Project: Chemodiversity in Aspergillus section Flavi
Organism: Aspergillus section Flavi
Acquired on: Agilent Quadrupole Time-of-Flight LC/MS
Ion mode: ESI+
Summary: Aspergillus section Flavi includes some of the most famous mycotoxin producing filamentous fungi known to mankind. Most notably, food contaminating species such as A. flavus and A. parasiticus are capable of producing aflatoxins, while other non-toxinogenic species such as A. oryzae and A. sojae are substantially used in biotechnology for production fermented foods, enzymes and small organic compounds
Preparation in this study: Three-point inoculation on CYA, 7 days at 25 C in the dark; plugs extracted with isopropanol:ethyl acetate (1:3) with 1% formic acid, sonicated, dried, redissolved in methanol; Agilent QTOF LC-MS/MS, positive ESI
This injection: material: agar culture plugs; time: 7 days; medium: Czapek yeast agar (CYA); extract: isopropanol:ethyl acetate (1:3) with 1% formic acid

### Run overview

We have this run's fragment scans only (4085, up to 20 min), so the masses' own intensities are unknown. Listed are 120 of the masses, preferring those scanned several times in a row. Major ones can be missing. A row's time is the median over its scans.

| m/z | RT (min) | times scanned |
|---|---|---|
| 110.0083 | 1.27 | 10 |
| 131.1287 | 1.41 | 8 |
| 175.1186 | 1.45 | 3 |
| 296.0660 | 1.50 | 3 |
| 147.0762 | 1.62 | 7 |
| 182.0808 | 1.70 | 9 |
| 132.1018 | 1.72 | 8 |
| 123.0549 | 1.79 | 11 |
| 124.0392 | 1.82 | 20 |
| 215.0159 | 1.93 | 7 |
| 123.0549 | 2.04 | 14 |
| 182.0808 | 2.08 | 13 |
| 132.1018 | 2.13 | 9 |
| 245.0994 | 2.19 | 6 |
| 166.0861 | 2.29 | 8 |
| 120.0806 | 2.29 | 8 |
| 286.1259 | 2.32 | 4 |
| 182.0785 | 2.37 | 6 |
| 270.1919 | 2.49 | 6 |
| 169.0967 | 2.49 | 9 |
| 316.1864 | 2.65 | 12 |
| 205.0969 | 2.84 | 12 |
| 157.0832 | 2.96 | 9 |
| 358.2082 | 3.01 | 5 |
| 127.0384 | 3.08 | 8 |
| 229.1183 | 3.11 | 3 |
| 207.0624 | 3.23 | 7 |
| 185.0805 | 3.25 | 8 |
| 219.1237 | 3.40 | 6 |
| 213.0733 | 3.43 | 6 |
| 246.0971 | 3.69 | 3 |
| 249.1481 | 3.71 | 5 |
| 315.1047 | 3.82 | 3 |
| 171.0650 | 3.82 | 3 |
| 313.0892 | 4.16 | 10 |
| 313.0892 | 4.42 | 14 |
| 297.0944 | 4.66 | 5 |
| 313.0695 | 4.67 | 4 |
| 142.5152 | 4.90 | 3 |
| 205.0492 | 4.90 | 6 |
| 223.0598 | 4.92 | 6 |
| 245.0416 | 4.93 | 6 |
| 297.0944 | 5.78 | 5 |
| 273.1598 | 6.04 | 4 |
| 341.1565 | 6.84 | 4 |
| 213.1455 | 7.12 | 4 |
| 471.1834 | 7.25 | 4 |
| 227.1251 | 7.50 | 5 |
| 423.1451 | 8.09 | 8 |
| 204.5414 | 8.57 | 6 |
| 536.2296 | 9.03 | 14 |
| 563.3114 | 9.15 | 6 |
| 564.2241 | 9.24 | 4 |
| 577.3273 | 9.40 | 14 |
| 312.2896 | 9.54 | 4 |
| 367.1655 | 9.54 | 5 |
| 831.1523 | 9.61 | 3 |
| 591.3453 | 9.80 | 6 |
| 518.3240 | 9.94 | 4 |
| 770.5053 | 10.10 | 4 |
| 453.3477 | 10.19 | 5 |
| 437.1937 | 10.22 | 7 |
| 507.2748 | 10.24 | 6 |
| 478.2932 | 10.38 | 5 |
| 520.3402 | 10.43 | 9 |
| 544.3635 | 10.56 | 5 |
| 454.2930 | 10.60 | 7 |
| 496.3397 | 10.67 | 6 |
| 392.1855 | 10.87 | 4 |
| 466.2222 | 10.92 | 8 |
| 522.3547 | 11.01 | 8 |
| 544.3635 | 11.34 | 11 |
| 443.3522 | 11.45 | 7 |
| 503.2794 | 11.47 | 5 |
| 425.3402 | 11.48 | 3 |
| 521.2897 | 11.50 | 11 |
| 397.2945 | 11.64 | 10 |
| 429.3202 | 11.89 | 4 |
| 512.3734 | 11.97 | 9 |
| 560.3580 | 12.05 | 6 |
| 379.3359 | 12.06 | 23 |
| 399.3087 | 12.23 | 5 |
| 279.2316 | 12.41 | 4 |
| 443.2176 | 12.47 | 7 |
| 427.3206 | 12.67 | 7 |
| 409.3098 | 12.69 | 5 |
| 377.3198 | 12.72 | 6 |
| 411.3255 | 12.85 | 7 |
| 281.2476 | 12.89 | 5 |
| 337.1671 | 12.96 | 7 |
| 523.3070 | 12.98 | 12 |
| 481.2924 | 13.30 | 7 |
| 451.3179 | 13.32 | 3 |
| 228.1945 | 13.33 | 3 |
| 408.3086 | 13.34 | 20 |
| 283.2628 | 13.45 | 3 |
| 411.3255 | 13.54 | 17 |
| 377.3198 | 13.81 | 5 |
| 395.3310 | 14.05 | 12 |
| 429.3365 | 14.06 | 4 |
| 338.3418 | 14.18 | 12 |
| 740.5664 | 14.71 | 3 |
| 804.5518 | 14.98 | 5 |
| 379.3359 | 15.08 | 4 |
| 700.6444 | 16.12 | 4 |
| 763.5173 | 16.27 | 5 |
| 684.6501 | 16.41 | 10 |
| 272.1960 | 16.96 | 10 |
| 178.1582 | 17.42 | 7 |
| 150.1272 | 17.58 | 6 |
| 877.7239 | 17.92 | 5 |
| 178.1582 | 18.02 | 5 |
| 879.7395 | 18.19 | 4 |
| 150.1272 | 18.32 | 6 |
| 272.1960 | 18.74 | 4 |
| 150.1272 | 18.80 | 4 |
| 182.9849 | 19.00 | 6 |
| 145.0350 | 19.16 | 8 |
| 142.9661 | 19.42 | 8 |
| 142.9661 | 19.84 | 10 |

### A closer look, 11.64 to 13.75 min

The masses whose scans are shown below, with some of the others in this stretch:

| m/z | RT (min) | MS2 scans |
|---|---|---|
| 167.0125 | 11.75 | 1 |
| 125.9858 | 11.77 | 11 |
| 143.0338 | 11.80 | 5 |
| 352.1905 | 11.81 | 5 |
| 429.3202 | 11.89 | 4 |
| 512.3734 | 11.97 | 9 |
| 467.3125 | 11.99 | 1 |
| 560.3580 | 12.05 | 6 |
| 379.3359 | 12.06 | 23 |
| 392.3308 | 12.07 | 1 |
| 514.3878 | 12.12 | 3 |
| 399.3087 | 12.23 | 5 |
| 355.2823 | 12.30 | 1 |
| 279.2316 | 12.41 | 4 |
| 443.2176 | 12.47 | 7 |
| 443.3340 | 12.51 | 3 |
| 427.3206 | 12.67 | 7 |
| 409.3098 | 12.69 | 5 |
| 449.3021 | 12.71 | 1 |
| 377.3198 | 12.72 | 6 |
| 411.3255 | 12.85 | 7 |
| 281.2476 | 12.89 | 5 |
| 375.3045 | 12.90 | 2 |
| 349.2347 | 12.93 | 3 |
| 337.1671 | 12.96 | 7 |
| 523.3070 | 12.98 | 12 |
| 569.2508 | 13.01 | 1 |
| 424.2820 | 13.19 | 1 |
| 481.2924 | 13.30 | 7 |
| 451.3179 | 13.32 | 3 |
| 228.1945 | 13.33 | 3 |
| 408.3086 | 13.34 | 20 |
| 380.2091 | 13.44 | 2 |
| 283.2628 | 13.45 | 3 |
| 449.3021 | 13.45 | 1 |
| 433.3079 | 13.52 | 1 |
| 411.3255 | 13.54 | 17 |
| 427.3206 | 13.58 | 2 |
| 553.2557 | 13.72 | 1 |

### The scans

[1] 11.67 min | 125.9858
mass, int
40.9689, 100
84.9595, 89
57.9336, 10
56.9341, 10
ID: Reads as inorganic or metal-containing ion. This scan alone may not settle the call.

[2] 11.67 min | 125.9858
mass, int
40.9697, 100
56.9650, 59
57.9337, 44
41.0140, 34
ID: Reads as inorganic or metal-containing ion.

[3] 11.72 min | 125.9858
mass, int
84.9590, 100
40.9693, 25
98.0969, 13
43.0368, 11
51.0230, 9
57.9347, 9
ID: Reads as inorganic or metal-containing ion. This scan alone may not settle the call.

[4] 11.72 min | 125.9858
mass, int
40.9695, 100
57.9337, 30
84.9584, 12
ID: Reads as inorganic or metal-containing ion.

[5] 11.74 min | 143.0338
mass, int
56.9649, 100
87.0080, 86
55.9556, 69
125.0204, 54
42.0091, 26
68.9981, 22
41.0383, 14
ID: Likely formula C6H6O4 ([M+H]+, ion C6H7O4+).

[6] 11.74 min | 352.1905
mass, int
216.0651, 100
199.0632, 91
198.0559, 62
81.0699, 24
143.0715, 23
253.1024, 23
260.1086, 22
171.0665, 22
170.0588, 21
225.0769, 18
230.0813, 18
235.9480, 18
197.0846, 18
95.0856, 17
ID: Best ion formula, uncertain: C22H26NO3+.
Peak assignments:
230.0813 C13H12NO3+
216.0651 C12H10NO3+
199.0632 C12H9NO2+•
170.0588 C11H8NO+
95.0856 C7H11+
81.0699 C6H9+

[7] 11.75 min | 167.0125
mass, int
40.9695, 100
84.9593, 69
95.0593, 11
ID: Reads as inorganic or metal-containing ion.

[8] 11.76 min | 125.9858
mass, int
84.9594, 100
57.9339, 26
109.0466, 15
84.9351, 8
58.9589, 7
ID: Reads as inorganic or metal-containing ion.

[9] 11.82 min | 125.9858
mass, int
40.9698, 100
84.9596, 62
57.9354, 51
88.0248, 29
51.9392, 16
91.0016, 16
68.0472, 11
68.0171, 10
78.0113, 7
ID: Reads as inorganic or metal-containing ion. This scan alone may not settle the call.

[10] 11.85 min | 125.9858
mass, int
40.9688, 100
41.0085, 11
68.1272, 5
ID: Reads as inorganic or metal-containing ion. This scan alone may not settle the call.

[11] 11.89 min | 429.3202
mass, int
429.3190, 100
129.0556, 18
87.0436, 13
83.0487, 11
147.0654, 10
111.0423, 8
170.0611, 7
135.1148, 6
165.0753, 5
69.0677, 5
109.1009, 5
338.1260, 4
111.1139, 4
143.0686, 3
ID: Best ion formula, uncertain: C24H45O6+.

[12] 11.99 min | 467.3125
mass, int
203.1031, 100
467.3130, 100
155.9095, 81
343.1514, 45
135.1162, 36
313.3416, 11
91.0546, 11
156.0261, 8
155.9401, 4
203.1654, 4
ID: Best ion formula, uncertain: C28H44NaO4+.
Peak assignments:
467.3130 C28H44NaO4+ precursor
203.1031 C11H16NaO2+
135.1162 C10H15+
91.0546 C7H7+

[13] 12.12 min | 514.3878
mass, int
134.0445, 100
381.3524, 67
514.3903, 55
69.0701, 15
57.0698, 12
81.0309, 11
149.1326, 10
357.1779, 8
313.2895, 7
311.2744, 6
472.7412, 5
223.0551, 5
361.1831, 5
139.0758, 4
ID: Best ion formula, uncertain: C32H52NO4+.
Peak assignments:
514.3903 C32H52NO4+ precursor
313.2895 C23H37+
149.1326 C11H17+
139.0758 C8H11O2+
134.0445 C4H8NO4+
69.0701 C5H9+
57.0698 C4H9+

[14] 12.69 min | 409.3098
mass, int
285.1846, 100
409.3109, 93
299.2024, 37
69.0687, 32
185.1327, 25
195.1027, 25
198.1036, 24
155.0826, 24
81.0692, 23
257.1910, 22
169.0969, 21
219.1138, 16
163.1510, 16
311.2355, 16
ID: Best ion formula, uncertain: C28H41O2+.

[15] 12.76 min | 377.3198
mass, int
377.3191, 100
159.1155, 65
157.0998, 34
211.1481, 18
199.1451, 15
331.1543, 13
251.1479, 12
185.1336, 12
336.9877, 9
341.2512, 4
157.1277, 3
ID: The ion is C28H41+. This scan alone may not settle the call.

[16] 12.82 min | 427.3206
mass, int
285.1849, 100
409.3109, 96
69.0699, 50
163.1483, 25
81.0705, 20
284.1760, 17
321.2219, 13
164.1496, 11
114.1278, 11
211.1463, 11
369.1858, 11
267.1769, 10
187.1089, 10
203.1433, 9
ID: Likely formula C28H42O3 ([M+H]+, ion C28H43O3+). This scan alone may not settle the call.
Peak assignments:
409.3109 C28H41O2+ (loss of H2O)
285.1849 C19H25O2+
284.1760 C19H24O2+•
203.1433 C14H19O+
163.1483 C12H19+
81.0705 C6H9+
69.0699 C5H9+

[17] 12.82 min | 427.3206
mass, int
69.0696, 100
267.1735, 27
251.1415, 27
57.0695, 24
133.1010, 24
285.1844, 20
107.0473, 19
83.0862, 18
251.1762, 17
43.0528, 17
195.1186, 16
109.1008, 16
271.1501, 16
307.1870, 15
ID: Best ion formula, uncertain: C28H43O3+.
Peak assignments:
285.1844 C19H25O2+
267.1735 C19H23O+
133.1010 C10H13+
109.1008 C8H13+
83.0862 C6H11+
69.0696 C5H9+
57.0695 C4H9+

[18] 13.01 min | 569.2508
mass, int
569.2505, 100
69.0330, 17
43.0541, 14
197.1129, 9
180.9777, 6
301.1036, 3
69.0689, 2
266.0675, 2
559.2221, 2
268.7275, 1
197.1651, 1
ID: By mass alone: 69.0330 C4H5O+, 43.0541 C3H7+. No confident formula. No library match.

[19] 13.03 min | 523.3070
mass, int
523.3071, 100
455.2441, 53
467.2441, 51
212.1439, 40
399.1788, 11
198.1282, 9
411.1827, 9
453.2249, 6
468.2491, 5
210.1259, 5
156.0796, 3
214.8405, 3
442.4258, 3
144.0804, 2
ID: Likely formula C33H38N4O2 ([M+H]+, ion C33H39N4O2+).
Peak assignments:
523.3071 C33H39N4O2+ precursor
467.2441 C29H31N4O2+ (loss of C4H8)
455.2441 C28H31N4O2+ (loss of C5H8)
212.1439 C15H18N+
198.1282 C14H16N+
156.0796 C11H10N+
144.0804 C10H10N+
Possible structures for C33H38N4O2 [M+H]+ (probability):
C=CC(C)(C)C12CC3C(=O)N4C(CC5(C(C)(C)C=C)c6ccccc6N(C)C45)C(=O)N3C1Nc1ccccc12: 34%
C=CC(C)(C)C12CC3C(=O)N4C(CC5(C(C)(C)C=C)c6ccccc6NC45C)C(=O)N3C1Nc1ccccc12: 12%
Streptoazine B, CC(C)=CCC12CC3C(=O)N4C(CC5(CC=C(C)C)c6ccccc6N(C)C45)C(=O)N3C1Nc1ccccc12: 11%
none of these: 43%

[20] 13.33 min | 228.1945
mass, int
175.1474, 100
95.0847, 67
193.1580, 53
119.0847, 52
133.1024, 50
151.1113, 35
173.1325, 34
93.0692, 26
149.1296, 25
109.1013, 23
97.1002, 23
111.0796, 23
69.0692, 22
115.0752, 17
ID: Best ion formula, uncertain: C13H26NO2+. This scan alone may not settle the call.
Peak assignments:
193.1580 C13H21O+ (loss of H2O + NH3)
175.1474 C13H19+ (loss of 2 H2O + NH3)
151.1113 C10H15O+
119.0847 C9H11+
115.0752 C6H11O2+
111.0796 C7H11O+
109.1013 C8H13+
97.1002 C7H13+
95.0847 C7H11+
93.0692 C7H9+
69.0692 C5H9+

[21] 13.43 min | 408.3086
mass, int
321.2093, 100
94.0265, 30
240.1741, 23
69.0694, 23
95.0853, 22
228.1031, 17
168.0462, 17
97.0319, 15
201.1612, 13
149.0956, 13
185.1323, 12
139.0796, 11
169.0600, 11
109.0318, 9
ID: By mass alone: 169.0600 C7H9N2O3+, 149.0956 C10H13O+, 95.0853 C7H11+, 69.0694 C5H9+. No confident formula. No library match.

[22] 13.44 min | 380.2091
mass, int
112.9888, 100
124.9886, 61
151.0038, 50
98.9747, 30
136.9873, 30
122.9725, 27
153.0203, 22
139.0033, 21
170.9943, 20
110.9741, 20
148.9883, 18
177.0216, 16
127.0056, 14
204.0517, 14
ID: Reads as iron adduct ion (FeC16H38NO5+). This scan alone may not settle the call.

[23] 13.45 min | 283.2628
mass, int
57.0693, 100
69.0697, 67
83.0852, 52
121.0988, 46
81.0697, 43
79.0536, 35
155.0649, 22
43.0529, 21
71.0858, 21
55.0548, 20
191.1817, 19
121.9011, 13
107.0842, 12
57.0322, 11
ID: Tentatively the lipid FA 18:1 (C18H34O2, [M+H]+).
Peak assignments:
83.0852 C6H11+
81.0697 C6H9+
79.0536 C6H7+
71.0858 C5H11+
69.0697 C5H9+
57.0693 C4H9+
55.0548 C4H7+

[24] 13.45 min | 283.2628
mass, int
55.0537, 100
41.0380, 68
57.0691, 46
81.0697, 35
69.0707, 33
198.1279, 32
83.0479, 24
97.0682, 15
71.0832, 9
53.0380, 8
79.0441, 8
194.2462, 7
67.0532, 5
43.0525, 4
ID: Likely formula C18H34O2 ([M+H]+, ion C18H35O2+).
Peak assignments:
81.0697 C6H9+
69.0707 C5H9+
67.0532 C5H7+
57.0691 C4H9+
55.0537 C4H7+
53.0380 C4H5+
41.0380 C3H5+

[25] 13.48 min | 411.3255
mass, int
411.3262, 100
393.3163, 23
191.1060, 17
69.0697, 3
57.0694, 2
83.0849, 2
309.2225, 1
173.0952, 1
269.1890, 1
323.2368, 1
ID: Likely formula C28H42O2 ([M+H]+, ion C28H43O2+).

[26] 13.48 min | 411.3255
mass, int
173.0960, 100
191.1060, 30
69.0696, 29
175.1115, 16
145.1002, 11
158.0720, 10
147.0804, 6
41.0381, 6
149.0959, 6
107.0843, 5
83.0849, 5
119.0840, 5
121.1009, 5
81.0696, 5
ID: Likely formula C28H42O2 ([M+H]+, ion C28H43O2+). Class: Steroids and steroid derivatives.
Peak assignments:
191.1060 C12H15O2+
175.1115 C12H15O+
173.0960 C12H13O+
158.0720 C11H10O+•
149.0959 C10H13O+
147.0804 C10H11O+
145.1002 C11H13+
121.1009 C9H13+
107.0843 C8H11+
83.0849 C6H11+
81.0696 C6H9+
69.0696 C5H9+
41.0381 C3H5+
Possible structures (probability):
CC(C)C(C)C=CC(C)C1CCC2C3=C(CCC21C)C1(C)CCC(O)CC1=CC3=O as [M+H]+: 38%
Ergosterol peroxide, CC(C)C(C)C=CC(C)C1CCC2C1(C)CCC1C23C=CC2(CC(O)CCC12C)OO3 as [M+H-H2O]+: 5%
none of these: 57%

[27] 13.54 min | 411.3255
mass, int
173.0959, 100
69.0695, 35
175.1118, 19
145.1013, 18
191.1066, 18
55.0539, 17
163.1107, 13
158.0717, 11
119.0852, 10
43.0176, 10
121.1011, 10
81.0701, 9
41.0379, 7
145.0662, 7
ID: Likely formula C28H42O2 ([M+H]+, ion C28H43O2+). Class: Steroids and steroid derivatives.
Peak assignments:
191.1066 C12H15O2+
175.1118 C12H15O+
173.0959 C12H13O+
163.1107 C11H15O+
158.0717 C11H10O+•
145.1013 C11H13+
121.1011 C9H13+
119.0852 C9H11+
81.0701 C6H9+
69.0695 C5H9+
55.0539 C4H7+
43.0176 C2H3O+
41.0379 C3H5+
Possible structures (probability):
CC(C)C(C)C=CC(C)C1CCC2C3=C(CCC21C)C1(C)CCC(O)CC1=CC3=O as [M+H]+: 38%
Ergosterol peroxide, CC(C)C(C)C=CC(C)C1CCC2C1(C)CCC1C23C=CC2(CC(O)CCC12C)OO3 as [M+H-H2O]+: 5%
none of these: 57%

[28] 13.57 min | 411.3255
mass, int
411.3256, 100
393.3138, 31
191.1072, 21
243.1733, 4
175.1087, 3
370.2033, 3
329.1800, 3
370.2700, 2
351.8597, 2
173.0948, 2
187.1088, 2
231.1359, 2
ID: The ion is C28H43O2+. This scan alone may not settle the call.
Peak assignments:
411.3256 C28H43O2+ precursor
393.3138 C28H41O+ (loss of H2O)
243.1733 C17H23O+
191.1072 C12H15O2+
173.0948 C12H13O+

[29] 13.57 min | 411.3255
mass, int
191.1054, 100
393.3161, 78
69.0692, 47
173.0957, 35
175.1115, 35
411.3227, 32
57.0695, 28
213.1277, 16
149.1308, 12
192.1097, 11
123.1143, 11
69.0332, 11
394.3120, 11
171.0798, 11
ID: [M+H]+ of C28H42O2; a weak lead is CC(C)C(C)C=CC(C)C1CCC2C3=C(CCC21C)C1(C)CCC(O)CC1=CC3=O or something close to it. Class: Steroids and steroid derivatives.
Peak assignments:
411.3227 C28H43O2+ precursor
213.1277 C15H17O+
191.1054 C12H15O2+
175.1115 C12H15O+
173.0957 C12H13O+
171.0798 C12H11O+
69.0692 C5H9+
69.0332 C4H5O+
57.0695 C4H9+
Possible structures (probability):
CC(C)C(C)C=CC(C)C1CCC2C3=C(CCC21C)C1(C)CCC(O)CC1=CC3=O as [M+H]+: 44%
Ergosterol peroxide, CC(C)C(C)C=CC(C)C1CCC2C1(C)CCC1C23C=CC2(CC(O)CCC12C)OO3 as [M+H-H2O]+: 4%
none of these: 52%

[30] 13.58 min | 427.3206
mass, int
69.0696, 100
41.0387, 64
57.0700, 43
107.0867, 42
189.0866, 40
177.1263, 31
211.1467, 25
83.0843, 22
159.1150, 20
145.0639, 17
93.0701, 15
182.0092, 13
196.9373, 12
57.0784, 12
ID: Best ion formula, uncertain: C28H43O3+.
Peak assignments:
211.1467 C16H19+
177.1263 C12H17O+
145.0639 C10H9O+
93.0701 C7H9+
69.0696 C5H9+
57.0700 C4H9+
41.0387 C3H5+

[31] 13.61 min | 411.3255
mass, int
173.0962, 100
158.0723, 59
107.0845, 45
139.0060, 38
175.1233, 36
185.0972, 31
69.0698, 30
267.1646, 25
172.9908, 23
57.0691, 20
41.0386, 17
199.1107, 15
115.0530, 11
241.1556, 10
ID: Best ion formula, uncertain: C28H43O2+.
Peak assignments:
199.1107 C14H15O+
173.0962 C12H13O+
158.0723 C11H10O+•
115.0530 C9H7+
107.0845 C8H11+
69.0698 C5H9+
57.0691 C4H9+
41.0386 C3H5+

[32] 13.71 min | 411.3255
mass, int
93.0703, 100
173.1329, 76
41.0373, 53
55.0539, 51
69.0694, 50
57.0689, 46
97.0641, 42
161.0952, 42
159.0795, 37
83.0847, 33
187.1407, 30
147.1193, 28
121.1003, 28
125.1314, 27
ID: Best ion formula, uncertain: C28H43O2+.
Peak assignments:
173.1329 C13H17+
161.0952 C11H13O+
159.0795 C11H11O+
125.1314 C9H17+
121.1003 C9H13+
97.0641 C6H9O+
93.0703 C7H9+
83.0847 C6H11+
69.0694 C5H9+
57.0689 C4H9+
55.0539 C4H7+
Possible structures for C28H42O2 [M+H]+ (probability):
3beta-hydroxyergosta-8,14,24(28)-trien-7-one, C=C(CCC(C)C1CC=C2C3=C(CCC21C)C1(C)CCC(O)CC1CC3=O)C(C)C: 4%
CC(C)=C(C)CCC(C)C1CCC2C3C4OC4C4=CC(=O)CCC4(C)C3CCC12C: 4%
C=C(O)C(C)CCCC(C)C1CCC2C3=CCC4=CC(=O)CCC4(C)C3CCC21C: 3%
none of these: 89%

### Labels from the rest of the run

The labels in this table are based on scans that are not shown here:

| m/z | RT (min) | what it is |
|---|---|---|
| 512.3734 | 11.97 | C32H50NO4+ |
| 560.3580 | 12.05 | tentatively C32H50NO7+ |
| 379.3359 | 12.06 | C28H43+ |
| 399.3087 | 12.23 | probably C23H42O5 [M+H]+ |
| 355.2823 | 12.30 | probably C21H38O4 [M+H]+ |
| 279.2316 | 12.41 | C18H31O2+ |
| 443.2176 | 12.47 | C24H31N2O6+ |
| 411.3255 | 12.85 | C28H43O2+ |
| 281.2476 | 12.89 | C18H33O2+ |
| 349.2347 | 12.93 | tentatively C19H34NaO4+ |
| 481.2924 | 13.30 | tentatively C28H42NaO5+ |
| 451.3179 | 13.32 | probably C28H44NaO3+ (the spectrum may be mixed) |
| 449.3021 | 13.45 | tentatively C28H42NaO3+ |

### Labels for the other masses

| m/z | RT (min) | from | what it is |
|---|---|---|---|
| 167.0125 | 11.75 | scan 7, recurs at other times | probably an inorganic or metal-containing ion (perhaps background, or a peak's tail) |
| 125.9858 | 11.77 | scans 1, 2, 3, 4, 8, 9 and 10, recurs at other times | probably an inorganic or metal-containing ion (perhaps background, or a peak's tail) |
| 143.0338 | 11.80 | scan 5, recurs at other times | probably C6H6O4 [M+H]+ (perhaps background, or a peak's tail) |
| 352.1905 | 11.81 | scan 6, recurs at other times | tentatively C22H26NO3+ (perhaps background, or a peak's tail) |
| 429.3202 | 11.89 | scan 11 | tentatively C24H45O6+ |
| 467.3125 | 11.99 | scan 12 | tentatively C28H44NaO4+ |
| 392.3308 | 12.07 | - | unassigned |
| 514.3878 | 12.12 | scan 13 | tentatively C32H52NO4+ |
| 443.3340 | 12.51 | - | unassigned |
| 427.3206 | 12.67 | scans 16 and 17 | probably C28H42O3 [M+H]+ |
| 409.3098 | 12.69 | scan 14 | tentatively C28H41O2+ |
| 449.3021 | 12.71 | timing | probably [M+Na]+ of the molecule that gives 427.3206 (C28H42O3) |
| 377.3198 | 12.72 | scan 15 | probably C28H41+ |
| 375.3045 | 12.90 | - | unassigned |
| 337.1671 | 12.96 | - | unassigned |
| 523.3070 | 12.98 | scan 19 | probably C33H38N4O2 [M+H]+ |
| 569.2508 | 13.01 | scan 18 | unassigned |
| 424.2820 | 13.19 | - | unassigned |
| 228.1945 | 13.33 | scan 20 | tentatively C13H26NO2+ |
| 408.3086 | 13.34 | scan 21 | unassigned |
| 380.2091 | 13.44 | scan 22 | probably an iron adduct ion |
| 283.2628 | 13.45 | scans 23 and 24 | tentatively FA 18:1, C18H34O2 [M+H]+ |
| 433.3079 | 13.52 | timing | probably [M+Na]+ of the molecule that gives 411.3255 (C28H42O2) |
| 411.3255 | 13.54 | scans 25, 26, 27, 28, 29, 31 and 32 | tentatively CC(C)C(C)C=CC(C)C1CCC2C3=C(CCC21C)C1(C)CCC(O)CC1=CC3=O or an isomer, C28H42O2 [M+H]+ |
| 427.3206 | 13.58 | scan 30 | tentatively C28H43O3+ |
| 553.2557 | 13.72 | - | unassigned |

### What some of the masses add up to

- At 12.67 min, 2 masses probably come from one molecule, C28H42O3: 427.3206 [M+H]+ and 449.3021 [M+Na]+.
- At 13.54 min, 2 masses probably come from one molecule, tentatively CC(C)C(C)C=CC(C)C1CCC2C3=C(CCC21C)C1(C)CCC(O)CC1=CC3=O or an isomer (C28H42O2): 411.3255 [M+H]+ and 433.3079 [M+Na]+.